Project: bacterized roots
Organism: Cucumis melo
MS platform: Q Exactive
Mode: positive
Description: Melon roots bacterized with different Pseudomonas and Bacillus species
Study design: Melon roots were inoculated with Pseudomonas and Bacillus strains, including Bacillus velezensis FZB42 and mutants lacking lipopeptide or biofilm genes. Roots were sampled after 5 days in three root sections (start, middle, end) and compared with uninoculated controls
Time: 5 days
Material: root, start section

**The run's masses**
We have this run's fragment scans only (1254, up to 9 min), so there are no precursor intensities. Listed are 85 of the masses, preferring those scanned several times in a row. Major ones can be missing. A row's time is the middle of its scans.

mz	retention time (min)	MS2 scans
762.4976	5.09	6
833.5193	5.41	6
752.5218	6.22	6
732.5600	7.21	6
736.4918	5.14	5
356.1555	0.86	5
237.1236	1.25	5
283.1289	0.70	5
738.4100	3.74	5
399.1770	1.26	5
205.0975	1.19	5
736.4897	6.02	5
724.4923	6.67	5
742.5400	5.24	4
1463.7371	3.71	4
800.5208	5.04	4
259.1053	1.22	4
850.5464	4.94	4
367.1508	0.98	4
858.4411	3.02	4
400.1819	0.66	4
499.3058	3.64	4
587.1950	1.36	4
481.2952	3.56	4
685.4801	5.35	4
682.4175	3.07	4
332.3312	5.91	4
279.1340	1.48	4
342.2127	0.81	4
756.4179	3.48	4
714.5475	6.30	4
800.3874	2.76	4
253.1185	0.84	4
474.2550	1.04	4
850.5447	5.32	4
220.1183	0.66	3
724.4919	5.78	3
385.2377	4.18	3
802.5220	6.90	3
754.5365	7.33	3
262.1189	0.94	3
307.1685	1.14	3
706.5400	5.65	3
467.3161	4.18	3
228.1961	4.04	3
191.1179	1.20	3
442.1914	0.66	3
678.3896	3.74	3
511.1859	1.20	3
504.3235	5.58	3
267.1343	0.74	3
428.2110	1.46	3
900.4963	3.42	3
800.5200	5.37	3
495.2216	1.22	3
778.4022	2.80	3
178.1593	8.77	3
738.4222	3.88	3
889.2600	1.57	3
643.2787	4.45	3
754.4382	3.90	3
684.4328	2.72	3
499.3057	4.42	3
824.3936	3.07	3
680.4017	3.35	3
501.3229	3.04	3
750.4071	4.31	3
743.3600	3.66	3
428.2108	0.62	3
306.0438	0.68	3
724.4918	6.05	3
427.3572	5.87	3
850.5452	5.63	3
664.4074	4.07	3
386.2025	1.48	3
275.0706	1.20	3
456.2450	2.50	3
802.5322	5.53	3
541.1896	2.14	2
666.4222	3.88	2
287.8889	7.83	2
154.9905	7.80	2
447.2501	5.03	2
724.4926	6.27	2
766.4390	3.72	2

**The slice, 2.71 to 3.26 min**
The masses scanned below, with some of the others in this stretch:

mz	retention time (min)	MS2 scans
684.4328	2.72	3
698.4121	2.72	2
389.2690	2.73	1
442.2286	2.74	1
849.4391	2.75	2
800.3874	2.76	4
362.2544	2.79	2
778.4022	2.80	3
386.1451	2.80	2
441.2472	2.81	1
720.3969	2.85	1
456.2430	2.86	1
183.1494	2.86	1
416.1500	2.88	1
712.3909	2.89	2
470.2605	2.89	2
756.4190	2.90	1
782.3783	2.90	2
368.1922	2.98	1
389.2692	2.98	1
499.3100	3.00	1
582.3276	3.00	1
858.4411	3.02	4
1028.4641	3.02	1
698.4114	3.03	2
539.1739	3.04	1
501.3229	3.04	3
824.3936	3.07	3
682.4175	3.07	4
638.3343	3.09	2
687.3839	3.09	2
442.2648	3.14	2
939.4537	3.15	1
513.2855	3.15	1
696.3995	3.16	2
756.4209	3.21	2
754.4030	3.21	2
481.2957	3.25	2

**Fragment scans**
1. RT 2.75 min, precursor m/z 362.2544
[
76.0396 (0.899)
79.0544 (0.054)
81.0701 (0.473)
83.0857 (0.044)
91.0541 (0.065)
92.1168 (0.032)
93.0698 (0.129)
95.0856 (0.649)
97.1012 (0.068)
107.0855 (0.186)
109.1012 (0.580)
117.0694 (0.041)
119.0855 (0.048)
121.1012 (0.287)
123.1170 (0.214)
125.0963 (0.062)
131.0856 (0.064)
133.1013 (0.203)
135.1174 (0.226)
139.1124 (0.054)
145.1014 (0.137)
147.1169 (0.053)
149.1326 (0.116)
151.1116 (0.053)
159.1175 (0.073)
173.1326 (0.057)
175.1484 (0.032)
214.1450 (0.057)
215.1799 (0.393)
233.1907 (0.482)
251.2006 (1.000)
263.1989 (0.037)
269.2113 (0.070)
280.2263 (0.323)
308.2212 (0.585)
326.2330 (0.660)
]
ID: Ion C18H36NO6+, likely [M+H]+ of C18H35NO6; structure open. Likely class: Carboxylic acids and derivatives.
Peak formulas, by exact mass: 76.0396 = C2H6NO2+ | 79.0544 = C6H7+ | 81.0701 = C6H9+ | 83.0857 = C6H11+ | 91.0541 = C7H7+ | 93.0698 = C7H9+ | 95.0856 = C7H11+ | 97.1012 = C7H13+ | 107.0855 = C8H11+ | 109.1012 = C8H13+ | 117.0694 = C9H9+ | 119.0855 = C9H11+ | 121.1012 = C9H13+ | 123.1170 = C9H15+ | 125.0963 = C8H13O+ | 131.0856 = C10H11+ | 133.1013 = C10H13+ | 135.1174 = C10H15+ | 139.1124 = C9H15O+ | 145.1014 = C11H13+ | 147.1169 = C11H15+ | 149.1326 = C11H17+ | 151.1116 = C10H15O+ | 159.1175 = C12H15+ | 173.1326 = C13H17+ | 215.1799 = C16H23+ | 233.1907 = C16H25O+ | 251.2006 = C16H27O2+ | 269.2113 = C16H29O3+ | 280.2263 = C17H30NO2+ | 308.2212 = C18H30NO3+ | 326.2330 = C18H32NO4+
Candidates for C18H35NO6 [M+H]+, with the chance of each: O=C(O)CNC(=O)CCCCCCCC(O)C(O)CCCCCCO (in silico), p=0.16 | none of these, p=0.84

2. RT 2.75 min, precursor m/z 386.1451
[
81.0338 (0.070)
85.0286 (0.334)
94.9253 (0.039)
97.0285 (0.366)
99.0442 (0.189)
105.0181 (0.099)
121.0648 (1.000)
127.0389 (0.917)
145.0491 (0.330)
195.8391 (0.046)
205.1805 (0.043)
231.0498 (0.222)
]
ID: Ion C17H24NO9+, likely [M+NH4]+ of C17H20O9; structure open.
Peak formulas, by exact mass: 81.0338 = C5H5O+ | 85.0286 = C4H5O2+ | 97.0285 = C5H5O2+ | 99.0442 = C5H7O2+ | 105.0181 = C3H5O4+ | 121.0648 = C8H9O+ | 127.0389 = C6H7O3+ | 145.0491 = C6H9O4+ | 231.0498 = C9H11O7+
Candidates for C17H20O9 [M+NH4]+, with the chance of each: C=Cc1ccc(OC2OC(COC(=O)CC(=O)O)C(O)C(O)C2O)cc1 (in silico), p=0.22 | none of these, p=0.78

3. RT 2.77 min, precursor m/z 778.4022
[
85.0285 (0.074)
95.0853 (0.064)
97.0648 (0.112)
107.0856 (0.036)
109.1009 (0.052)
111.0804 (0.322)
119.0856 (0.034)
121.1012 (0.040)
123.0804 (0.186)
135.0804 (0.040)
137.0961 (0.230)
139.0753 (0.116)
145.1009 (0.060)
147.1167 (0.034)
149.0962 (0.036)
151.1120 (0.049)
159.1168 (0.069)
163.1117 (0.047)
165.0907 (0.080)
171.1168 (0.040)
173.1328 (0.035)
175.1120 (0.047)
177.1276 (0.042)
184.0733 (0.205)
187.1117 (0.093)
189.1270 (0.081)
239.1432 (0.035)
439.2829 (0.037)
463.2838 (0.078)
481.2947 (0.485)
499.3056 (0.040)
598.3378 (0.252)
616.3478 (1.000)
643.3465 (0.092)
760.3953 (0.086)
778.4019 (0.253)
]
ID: Best ion formula, uncertain: C40H60NO14+.
Peak formulas, by exact mass: 85.0285 = C4H5O2+ | 95.0853 = C7H11+ | 97.0648 = C6H9O+ | 109.1009 = C8H13+ | 111.0804 = C7H11O+ | 123.0804 = C8H11O+ | 135.0804 = C9H11O+ | 137.0961 = C9H13O+ | 139.0753 = C8H11O2+ | 145.1009 = C11H13+ | 151.1120 = C10H15O+ | 159.1168 = C12H15+ | 163.1117 = C11H15O+ | 165.0907 = C10H13O2+ | 175.1120 = C12H15O+ | 177.1276 = C12H17O+ | 187.1117 = C13H15O+ | 189.1270 = C13H17O+ | 463.2838 = C30H39O4+ | 481.2947 = C30H41O5+ | 499.3056 = C30H43O6+ | 598.3378 = C34H48NO8+ | 616.3478 = C34H50NO9+ | 643.3465 = C36H51O10+ | 778.4019 = C40H60NO14+ precursor

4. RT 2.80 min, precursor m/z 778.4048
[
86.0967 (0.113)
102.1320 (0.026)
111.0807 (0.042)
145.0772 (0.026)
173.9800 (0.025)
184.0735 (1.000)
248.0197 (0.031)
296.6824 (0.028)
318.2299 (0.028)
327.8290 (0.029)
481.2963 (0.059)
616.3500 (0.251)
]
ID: Losses from the precursor: C6H10O5 to 616.3500. Low-mass fragments fit 86.0967 C5H12N+.

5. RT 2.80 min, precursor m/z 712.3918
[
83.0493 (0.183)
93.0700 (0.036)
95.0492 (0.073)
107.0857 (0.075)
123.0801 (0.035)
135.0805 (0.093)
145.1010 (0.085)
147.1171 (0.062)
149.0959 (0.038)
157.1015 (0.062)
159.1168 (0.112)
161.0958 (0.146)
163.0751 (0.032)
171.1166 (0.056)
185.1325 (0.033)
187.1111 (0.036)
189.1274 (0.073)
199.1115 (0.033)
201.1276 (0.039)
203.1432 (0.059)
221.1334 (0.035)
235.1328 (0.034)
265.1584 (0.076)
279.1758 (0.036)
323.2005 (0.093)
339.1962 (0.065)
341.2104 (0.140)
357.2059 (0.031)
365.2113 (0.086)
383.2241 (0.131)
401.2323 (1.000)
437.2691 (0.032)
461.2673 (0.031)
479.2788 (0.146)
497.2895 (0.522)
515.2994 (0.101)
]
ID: Ion C36H58NO13+, likely [M+NH4]+ of C36H54O13; structure open. Likely class: Steroids and steroid derivatives.
Peak formulas, by exact mass: 83.0493 = C5H7O+ | 95.0492 = C6H7O+ | 107.0857 = C8H11+ | 135.0805 = C9H11O+ | 145.1010 = C11H13+ | 147.1171 = C11H15+ | 157.1015 = C12H13+ | 159.1168 = C12H15+ | 161.0958 = C11H13O+ | 171.1166 = C13H15+ | 189.1274 = C13H17O+ | 203.1432 = C14H19O+ | 265.1584 = C19H21O+ | 323.2005 = C22H27O2+ | 339.1962 = C22H27O3+ | 341.2104 = C22H29O3+ | 365.2113 = C24H29O3+ | 383.2241 = C27H29NO+• | 401.2323 = C24H33O5+ | 515.2994 = C30H43O7+

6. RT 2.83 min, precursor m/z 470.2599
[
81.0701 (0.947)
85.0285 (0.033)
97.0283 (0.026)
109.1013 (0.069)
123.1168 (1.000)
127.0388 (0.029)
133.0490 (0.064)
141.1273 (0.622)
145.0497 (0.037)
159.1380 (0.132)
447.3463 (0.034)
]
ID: Best ion formula, uncertain: C20H40NO11+.
Peak formulas, by exact mass: 81.0701 = C6H9+ | 109.1013 = C8H13+ | 123.1168 = C9H15+ | 133.0490 = C5H9O4+ | 141.1273 = C9H17O+ | 159.1380 = C9H19O2+

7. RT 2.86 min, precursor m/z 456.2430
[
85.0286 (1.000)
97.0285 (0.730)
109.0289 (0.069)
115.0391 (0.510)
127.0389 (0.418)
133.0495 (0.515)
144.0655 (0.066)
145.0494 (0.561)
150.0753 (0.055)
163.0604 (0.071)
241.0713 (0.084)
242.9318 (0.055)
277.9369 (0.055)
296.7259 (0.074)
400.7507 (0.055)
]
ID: Ion C19H38NO11+, likely [M+NH4]+ of C19H34O11; structure open. A better scan would help confirm this.
Peak formulas, by exact mass: 85.0286 = C4H5O2+ | 97.0285 = C5H5O2+ | 109.0289 = C6H5O2+ | 115.0391 = C5H7O3+ | 127.0389 = C6H7O3+ | 133.0495 = C5H9O4+ | 145.0494 = C6H9O4+ | 150.0753 = C5H12NO4+ | 163.0604 = C6H11O5+ | 241.0713 = C11H13O6+

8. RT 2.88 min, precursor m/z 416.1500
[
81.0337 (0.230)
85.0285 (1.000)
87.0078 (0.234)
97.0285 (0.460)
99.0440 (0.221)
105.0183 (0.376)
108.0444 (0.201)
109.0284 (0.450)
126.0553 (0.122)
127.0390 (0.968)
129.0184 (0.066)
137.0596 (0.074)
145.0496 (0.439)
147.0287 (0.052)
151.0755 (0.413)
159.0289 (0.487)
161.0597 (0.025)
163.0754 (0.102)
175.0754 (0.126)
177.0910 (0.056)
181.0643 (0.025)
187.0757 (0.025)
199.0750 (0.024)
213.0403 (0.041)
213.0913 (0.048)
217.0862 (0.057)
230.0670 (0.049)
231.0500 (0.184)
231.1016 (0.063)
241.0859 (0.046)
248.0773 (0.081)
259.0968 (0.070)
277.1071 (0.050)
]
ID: Tentative formulas, best first: C25H22NO5+ 0.68. Under C25H22NO5+: assigned ions: 277.1071 C15H17O5+, 259.0968 C15H15O4+, 241.0859 C15H13O3+, 231.1016 C14H15O3+, 217.0862 C13H13O3+, 213.0913 C14H13O2+, 177.0910 C11H13O2+, 175.0754 C11H11O2+, 163.0754 C10H11O2+, 159.0289 C6H7O5+, 151.0755 C9H11O2+, 147.0287 C5H7O5+, 145.0496 C6H9O4+, 137.0596 C8H9O2+, 129.0184 C5H5O4+, 127.0390 C6H7O3+, 126.0553 C6H8NO2+, 109.0284 C6H5O2+, 108.0444 C6H6NO+, 105.0183 C3H5O4+, 99.0440 C5H7O2+, 97.0285 C5H5O2+, 87.0078 C3H3O3+, 85.0285 C4H5O2+, 81.0337 C5H5O+.

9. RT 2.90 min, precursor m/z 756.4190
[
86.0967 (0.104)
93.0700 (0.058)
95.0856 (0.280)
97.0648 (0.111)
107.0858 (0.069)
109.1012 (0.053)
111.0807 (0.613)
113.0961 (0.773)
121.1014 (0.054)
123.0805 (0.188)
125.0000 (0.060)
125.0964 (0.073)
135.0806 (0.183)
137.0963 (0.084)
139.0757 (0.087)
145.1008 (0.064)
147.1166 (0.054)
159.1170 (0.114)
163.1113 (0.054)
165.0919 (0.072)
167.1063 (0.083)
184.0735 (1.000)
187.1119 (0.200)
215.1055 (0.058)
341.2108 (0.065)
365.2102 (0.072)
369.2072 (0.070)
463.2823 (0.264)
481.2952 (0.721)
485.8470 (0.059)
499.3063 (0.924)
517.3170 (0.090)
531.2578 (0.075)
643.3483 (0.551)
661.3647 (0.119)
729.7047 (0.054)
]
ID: Low-mass fragments fit 159.1170 C12H15+, 147.1166 C11H15+, 145.1008 C11H13+, 139.0757 C8H11O2+, 137.0963 C9H13O+, 135.0806 C9H11O+, 125.0964 C8H13O+, 123.0805 C8H11O+, 121.1014 C9H13+, 113.0961 C7H13O+, 111.0807 C7H11O+, 109.1012 C8H13+, 107.0858 C8H11+, 97.0648 C6H9O+, 95.0856 C7H11+, 93.0700 C7H9+, 86.0967 C5H12N+.

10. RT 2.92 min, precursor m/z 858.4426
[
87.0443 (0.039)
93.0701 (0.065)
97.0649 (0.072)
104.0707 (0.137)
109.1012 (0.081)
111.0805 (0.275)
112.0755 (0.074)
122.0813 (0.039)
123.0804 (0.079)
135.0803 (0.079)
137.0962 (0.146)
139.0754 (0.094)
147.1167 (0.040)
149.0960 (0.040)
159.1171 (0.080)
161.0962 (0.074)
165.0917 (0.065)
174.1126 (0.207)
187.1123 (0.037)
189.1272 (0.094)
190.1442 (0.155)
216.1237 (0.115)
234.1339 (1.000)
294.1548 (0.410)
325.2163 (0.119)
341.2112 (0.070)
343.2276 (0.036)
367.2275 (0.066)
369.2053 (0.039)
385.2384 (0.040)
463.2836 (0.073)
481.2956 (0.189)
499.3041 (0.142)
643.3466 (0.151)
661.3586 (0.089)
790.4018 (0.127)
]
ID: Low-mass fragments fit 174.1126 C8H16NO3+, 165.0917 C10H13O2+, 159.1171 C12H15+, 137.0962 C9H13O+, 135.0803 C9H11O+, 123.0804 C8H11O+, 112.0755 C6H10NO+, 111.0805 C7H11O+, 109.1012 C8H13+, 104.0707 C4H10NO2+, 97.0649 C6H9O+, 93.0701 C7H9+.

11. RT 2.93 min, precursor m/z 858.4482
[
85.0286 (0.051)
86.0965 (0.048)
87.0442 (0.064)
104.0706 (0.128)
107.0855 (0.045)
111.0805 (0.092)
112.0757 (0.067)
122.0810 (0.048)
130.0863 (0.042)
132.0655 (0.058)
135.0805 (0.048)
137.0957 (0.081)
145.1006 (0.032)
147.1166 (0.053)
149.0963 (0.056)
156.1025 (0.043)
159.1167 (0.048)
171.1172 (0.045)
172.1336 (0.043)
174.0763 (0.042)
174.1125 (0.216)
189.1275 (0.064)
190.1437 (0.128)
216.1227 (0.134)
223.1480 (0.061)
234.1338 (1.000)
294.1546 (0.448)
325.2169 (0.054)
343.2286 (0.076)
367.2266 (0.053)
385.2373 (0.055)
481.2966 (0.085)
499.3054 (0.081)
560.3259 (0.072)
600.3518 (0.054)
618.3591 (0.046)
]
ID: Ion formula C42H68NO17+; adduct and structure open. Likely class: Steroids and steroid derivatives.
Peak formulas, by exact mass: 85.0286 = C4H5O2+ | 86.0965 = C5H12N+ | 87.0442 = C4H7O2+ | 104.0706 = C4H10NO2+ | 107.0855 = C8H11+ | 111.0805 = C7H11O+ | 112.0757 = C6H10NO+ | 122.0810 = C4H12NO3+ | 130.0863 = C6H12NO2+ | 132.0655 = C5H10NO3+ | 135.0805 = C9H11O+ | 137.0957 = C9H13O+ | 147.1166 = C11H15+ | 149.0963 = C10H13O+ | 156.1025 = C8H14NO2+ | 159.1167 = C12H15+ | 171.1172 = C13H15+ | 172.1336 = C9H18NO2+ | 174.0763 = C7H12NO4+ | 174.1125 = C8H16NO3+ | 189.1275 = C13H17O+ | 190.1437 = C9H20NO3+ | 216.1227 = C10H18NO4+ | 223.1480 = C17H19+ | 234.1338 = C10H20NO5+ | 294.1546 = C12H24NO7+ | 325.2169 = C22H29O2+ | 367.2266 = C24H31O3+ | 385.2373 = C24H33O4+ | 481.2966 = C30H41O5+ | 499.3054 = C30H43O6+ | 560.3259 = C24H50NO13+ | 600.3518 = C34H50NO8+

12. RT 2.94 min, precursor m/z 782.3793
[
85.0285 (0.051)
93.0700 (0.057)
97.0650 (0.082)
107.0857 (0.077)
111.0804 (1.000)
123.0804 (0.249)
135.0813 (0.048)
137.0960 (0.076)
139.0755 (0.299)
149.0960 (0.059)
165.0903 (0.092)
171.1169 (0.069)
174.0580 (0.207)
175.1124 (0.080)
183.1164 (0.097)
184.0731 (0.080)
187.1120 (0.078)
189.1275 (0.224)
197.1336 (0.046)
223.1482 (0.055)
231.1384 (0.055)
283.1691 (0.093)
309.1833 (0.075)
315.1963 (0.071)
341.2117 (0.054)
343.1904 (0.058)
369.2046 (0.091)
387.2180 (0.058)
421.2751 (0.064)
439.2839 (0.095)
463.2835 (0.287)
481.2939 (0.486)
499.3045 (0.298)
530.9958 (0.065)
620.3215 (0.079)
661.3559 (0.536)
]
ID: Ion C39H60NO13S+, likely [M+H]+ of C39H59NO13S; structure open. A better scan would help confirm this.
Peak formulas, by exact mass: 85.0285 = C4H5O2+ | 93.0700 = C7H9+ | 97.0650 = C6H9O+ | 107.0857 = C8H11+ | 111.0804 = C7H11O+ | 123.0804 = C8H11O+ | 135.0813 = C9H11O+ | 137.0960 = C9H13O+ | 139.0755 = C8H11O2+ | 149.0960 = C10H13O+ | 165.0903 = C10H13O2+ | 171.1169 = C13H15+ | 174.0580 = C7H12NO2S+ | 175.1124 = C12H15O+ | 183.1164 = C14H15+ | 187.1120 = C13H15O+ | 189.1275 = C13H17O+ | 223.1482 = C17H19+ | 231.1384 = C15H19O2+ | 283.1691 = C19H23O2+ | 315.1963 = C20H27O3+ | 341.2117 = C22H29O3+ | 343.1904 = C21H27O4+ | 387.2180 = C23H31O5+ | 421.2751 = C28H37O3+ | 439.2839 = C28H39O4+ | 463.2835 = C30H39O4+ | 481.2939 = C30H41O5+ | 499.3045 = C30H43O6+ | 620.3215 = C36H46NO8+ | 661.3559 = C36H53O11+

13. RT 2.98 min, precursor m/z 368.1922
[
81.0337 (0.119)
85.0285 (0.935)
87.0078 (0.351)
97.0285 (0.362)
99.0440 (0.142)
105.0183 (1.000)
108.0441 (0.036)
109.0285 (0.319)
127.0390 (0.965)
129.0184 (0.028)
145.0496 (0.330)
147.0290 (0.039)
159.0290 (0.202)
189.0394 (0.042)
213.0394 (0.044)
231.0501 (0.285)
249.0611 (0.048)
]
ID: Ion C15H30NO9+, likely [M+NH4]+ of C15H26O9; structure open. Likely class: Fatty Acyls.
Peak formulas, by exact mass: 81.0337 = C5H5O+ | 85.0285 = C4H5O2+ | 87.0078 = C3H3O3+ | 97.0285 = C5H5O2+ | 99.0440 = C5H7O2+ | 105.0183 = C3H5O4+ | 109.0285 = C6H5O2+ | 127.0390 = C6H7O3+ | 145.0496 = C6H9O4+ | 159.0290 = C6H7O5+ | 189.0394 = C7H9O6+
Candidates for C15H26O9 [M+NH4]+, with the chance of each: CCCCCCOC1OC(COC(=O)CC(=O)O)C(O)C(O)C1O (in silico), p=0.18 | none of these, p=0.82

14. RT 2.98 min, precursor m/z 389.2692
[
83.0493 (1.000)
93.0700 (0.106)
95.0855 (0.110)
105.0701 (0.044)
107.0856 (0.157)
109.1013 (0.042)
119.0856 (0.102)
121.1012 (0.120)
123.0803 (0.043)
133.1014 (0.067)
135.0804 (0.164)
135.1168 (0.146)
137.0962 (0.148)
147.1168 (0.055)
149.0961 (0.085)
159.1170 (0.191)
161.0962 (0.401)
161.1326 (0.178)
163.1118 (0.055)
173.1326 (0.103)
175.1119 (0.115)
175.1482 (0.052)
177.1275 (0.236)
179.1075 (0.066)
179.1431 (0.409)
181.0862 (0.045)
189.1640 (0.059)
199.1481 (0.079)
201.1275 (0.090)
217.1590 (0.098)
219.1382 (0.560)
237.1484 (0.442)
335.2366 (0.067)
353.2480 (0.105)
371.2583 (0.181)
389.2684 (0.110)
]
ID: Ion formula C24H37O4+; adduct and structure open.
Peak formulas, by exact mass: 83.0493 = C5H7O+ | 93.0700 = C7H9+ | 95.0855 = C7H11+ | 105.0701 = C8H9+ | 107.0856 = C8H11+ | 109.1013 = C8H13+ | 119.0856 = C9H11+ | 121.1012 = C9H13+ | 123.0803 = C8H11O+ | 133.1014 = C10H13+ | 135.0804 = C9H11O+ | 135.1168 = C10H15+ | 137.0962 = C9H13O+ | 147.1168 = C11H15+ | 149.0961 = C10H13O+ | 159.1170 = C12H15+ | 161.0962 = C11H13O+ | 161.1326 = C12H17+ | 163.1118 = C11H15O+ | 173.1326 = C13H17+ | 175.1119 = C12H15O+ | 175.1482 = C13H19+ | 177.1275 = C12H17O+ | 179.1075 = C11H15O2+ | 179.1431 = C12H19O+ | 181.0862 = C10H13O3+ | 189.1640 = C14H21+ | 199.1481 = C15H19+ | 201.1275 = C14H17O+ | 217.1590 = C15H21O+ | 219.1382 = C14H19O2+ | 237.1484 = C14H21O3+ | 335.2366 = C24H31O+ | 353.2480 = C24H33O2+ | 371.2583 = C24H35O3+ | 389.2684 = C24H37O4+ precursor

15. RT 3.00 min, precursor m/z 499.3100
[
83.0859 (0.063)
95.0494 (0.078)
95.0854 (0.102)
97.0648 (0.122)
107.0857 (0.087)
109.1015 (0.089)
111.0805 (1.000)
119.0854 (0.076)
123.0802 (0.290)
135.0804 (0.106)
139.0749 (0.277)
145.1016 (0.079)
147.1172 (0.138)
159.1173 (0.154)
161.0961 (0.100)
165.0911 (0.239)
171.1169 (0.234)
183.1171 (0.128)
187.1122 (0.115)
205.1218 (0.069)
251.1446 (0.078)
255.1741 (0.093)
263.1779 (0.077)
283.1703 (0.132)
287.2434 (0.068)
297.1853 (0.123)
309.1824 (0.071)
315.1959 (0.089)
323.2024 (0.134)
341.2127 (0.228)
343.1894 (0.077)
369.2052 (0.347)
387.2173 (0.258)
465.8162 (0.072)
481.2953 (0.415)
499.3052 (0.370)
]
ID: Low-mass fragments fit 171.1169 C13H15+, 159.1173 C12H15+, 147.1172 C11H15+, 145.1016 C11H13+, 135.0804 C9H11O+, 123.0802 C8H11O+, 119.0854 C9H11+, 111.0805 C7H11O+, 109.1015 C8H13+, 107.0857 C8H11+, 97.0648 C6H9O+, 95.0854 C7H11+, 95.0494 C6H7O+, 83.0859 C6H11+.

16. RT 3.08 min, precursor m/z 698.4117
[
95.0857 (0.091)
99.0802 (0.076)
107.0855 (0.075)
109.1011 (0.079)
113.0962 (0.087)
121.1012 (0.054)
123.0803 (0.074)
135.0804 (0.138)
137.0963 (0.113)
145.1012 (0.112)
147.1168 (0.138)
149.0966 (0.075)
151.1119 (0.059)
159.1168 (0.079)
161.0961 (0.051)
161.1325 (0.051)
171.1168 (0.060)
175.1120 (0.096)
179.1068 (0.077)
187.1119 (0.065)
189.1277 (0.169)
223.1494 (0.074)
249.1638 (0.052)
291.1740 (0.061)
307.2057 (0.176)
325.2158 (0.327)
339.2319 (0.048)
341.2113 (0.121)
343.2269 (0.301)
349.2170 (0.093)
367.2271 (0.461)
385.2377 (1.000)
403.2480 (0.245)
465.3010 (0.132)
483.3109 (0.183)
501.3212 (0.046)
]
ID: Ion C36H60NO12+, likely [M+NH4]+ of C36H56O12; structure open. Likely class: Steroids and steroid derivatives.
Peak formulas, by exact mass: 95.0857 = C7H11+ | 99.0802 = C6H11O+ | 107.0855 = C8H11+ | 109.1011 = C8H13+ | 113.0962 = C7H13O+ | 121.1012 = C9H13+ | 123.0803 = C8H11O+ | 135.0804 = C9H11O+ | 137.0963 = C9H13O+ | 145.1012 = C11H13+ | 147.1168 = C11H15+ | 149.0966 = C10H13O+ | 151.1119 = C10H15O+ | 159.1168 = C12H15+ | 161.0961 = C11H13O+ | 161.1325 = C12H17+ | 171.1168 = C13H15+ | 175.1120 = C12H15O+ | 179.1068 = C11H15O2+ | 187.1119 = C13H15O+ | 189.1277 = C13H17O+ | 249.1638 = C19H21+ | 291.1740 = C21H23O+ | 307.2057 = C22H27O+ | 325.2158 = C22H29O2+ | 339.2319 = C23H31O2+ | 341.2113 = C22H29O3+ | 343.2269 = C22H31O3+ | 349.2170 = C24H29O2+ | 367.2271 = C24H31O3+ | 385.2377 = C24H33O4+ | 403.2480 = C24H35O5+ | 501.3212 = C30H45O6+
Candidates for C36H56O12 [M+NH4]+, with the chance of each: CC(C)(O)C=CC(O)C(C)(O)C1C(O)CC2(C)C3CC=C4C(CC(OC5OC(CO)C(O)C(O)C5O)C(=O)C4(C)C)C3(C)C(=O)CC12C (in silico), p=0.11 | CC1(C)C(=O)C(OC2OC(CO)C(O)C(O)C2O)CC2C1=CCC1C2(C)C(=O)CC2(C)C(C3(C)OC(C(C)(C)O)CC3O)C(O)CC12C, p=0.06 | CC(=CC1CC(C)(O)C2C(CC3(C)C4C(O)C=C5C(CC(OC6OC(CO)C(O)C(O)C6O)C(O)C5(C)C)C4(C)C(=O)CC23C)O1)CO, p=0.04 | none of these, p=0.79

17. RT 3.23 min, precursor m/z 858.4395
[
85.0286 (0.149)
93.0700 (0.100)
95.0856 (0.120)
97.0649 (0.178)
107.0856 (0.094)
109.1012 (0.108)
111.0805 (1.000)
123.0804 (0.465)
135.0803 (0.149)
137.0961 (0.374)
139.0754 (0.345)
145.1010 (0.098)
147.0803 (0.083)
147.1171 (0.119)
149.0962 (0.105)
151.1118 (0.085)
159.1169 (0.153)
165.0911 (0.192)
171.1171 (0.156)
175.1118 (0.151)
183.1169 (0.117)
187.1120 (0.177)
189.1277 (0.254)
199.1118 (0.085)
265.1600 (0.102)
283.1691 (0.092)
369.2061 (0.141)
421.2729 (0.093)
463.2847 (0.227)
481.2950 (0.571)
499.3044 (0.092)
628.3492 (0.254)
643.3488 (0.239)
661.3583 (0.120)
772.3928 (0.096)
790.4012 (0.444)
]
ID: Low-mass fragments fit 171.1171 C13H15+, 159.1169 C12H15+, 151.1118 C10H15O+, 149.0962 C10H13O+, 147.1171 C11H15+, 145.1010 C11H13+, 137.0961 C9H13O+, 135.0803 C9H11O+, 123.0804 C8H11O+, 111.0805 C7H11O+, 109.1012 C8H13+, 107.0856 C8H11+, 97.0649 C6H9O+, 95.0856 C7H11+, 93.0700 C7H9+, 85.0286 C4H5O2+.

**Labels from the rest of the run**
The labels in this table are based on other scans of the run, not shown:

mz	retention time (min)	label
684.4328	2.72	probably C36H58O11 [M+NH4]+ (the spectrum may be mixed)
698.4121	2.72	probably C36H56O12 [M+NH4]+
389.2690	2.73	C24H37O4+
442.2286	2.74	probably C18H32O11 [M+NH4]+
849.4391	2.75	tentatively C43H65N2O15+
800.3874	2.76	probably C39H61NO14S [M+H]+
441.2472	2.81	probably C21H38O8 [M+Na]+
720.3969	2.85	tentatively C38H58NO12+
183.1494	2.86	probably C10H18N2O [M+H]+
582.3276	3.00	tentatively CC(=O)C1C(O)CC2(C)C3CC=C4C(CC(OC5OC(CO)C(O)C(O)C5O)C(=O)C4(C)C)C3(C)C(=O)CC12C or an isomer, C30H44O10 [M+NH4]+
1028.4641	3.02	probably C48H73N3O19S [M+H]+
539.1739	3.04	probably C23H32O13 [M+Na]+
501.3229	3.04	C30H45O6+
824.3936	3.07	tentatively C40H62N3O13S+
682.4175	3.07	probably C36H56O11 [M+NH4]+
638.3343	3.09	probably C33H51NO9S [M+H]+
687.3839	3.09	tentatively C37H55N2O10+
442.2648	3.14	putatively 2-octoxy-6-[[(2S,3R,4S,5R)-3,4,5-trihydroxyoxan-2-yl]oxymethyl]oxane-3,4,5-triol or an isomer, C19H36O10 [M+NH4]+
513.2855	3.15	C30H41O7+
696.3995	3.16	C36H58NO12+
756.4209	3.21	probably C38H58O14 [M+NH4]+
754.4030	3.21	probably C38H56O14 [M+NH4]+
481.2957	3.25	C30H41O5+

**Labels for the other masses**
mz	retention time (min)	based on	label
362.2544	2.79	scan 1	probably C18H35NO6 [M+H]+
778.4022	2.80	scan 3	tentatively C40H60NO14+
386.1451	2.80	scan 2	probably C17H20O9 [M+NH4]+
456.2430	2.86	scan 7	probably C19H34O11 [M+NH4]+
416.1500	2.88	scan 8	not assigned
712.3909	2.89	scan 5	probably C36H54O13 [M+NH4]+
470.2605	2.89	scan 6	tentatively C20H40NO11+
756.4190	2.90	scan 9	not assigned
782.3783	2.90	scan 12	probably C39H59NO13S [M+H]+
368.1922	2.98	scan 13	probably C15H26O9 [M+NH4]+
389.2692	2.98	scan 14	C24H37O4+
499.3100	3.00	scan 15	not assigned
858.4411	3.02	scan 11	C42H68NO17+
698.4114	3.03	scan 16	probably C36H56O12 [M+NH4]+
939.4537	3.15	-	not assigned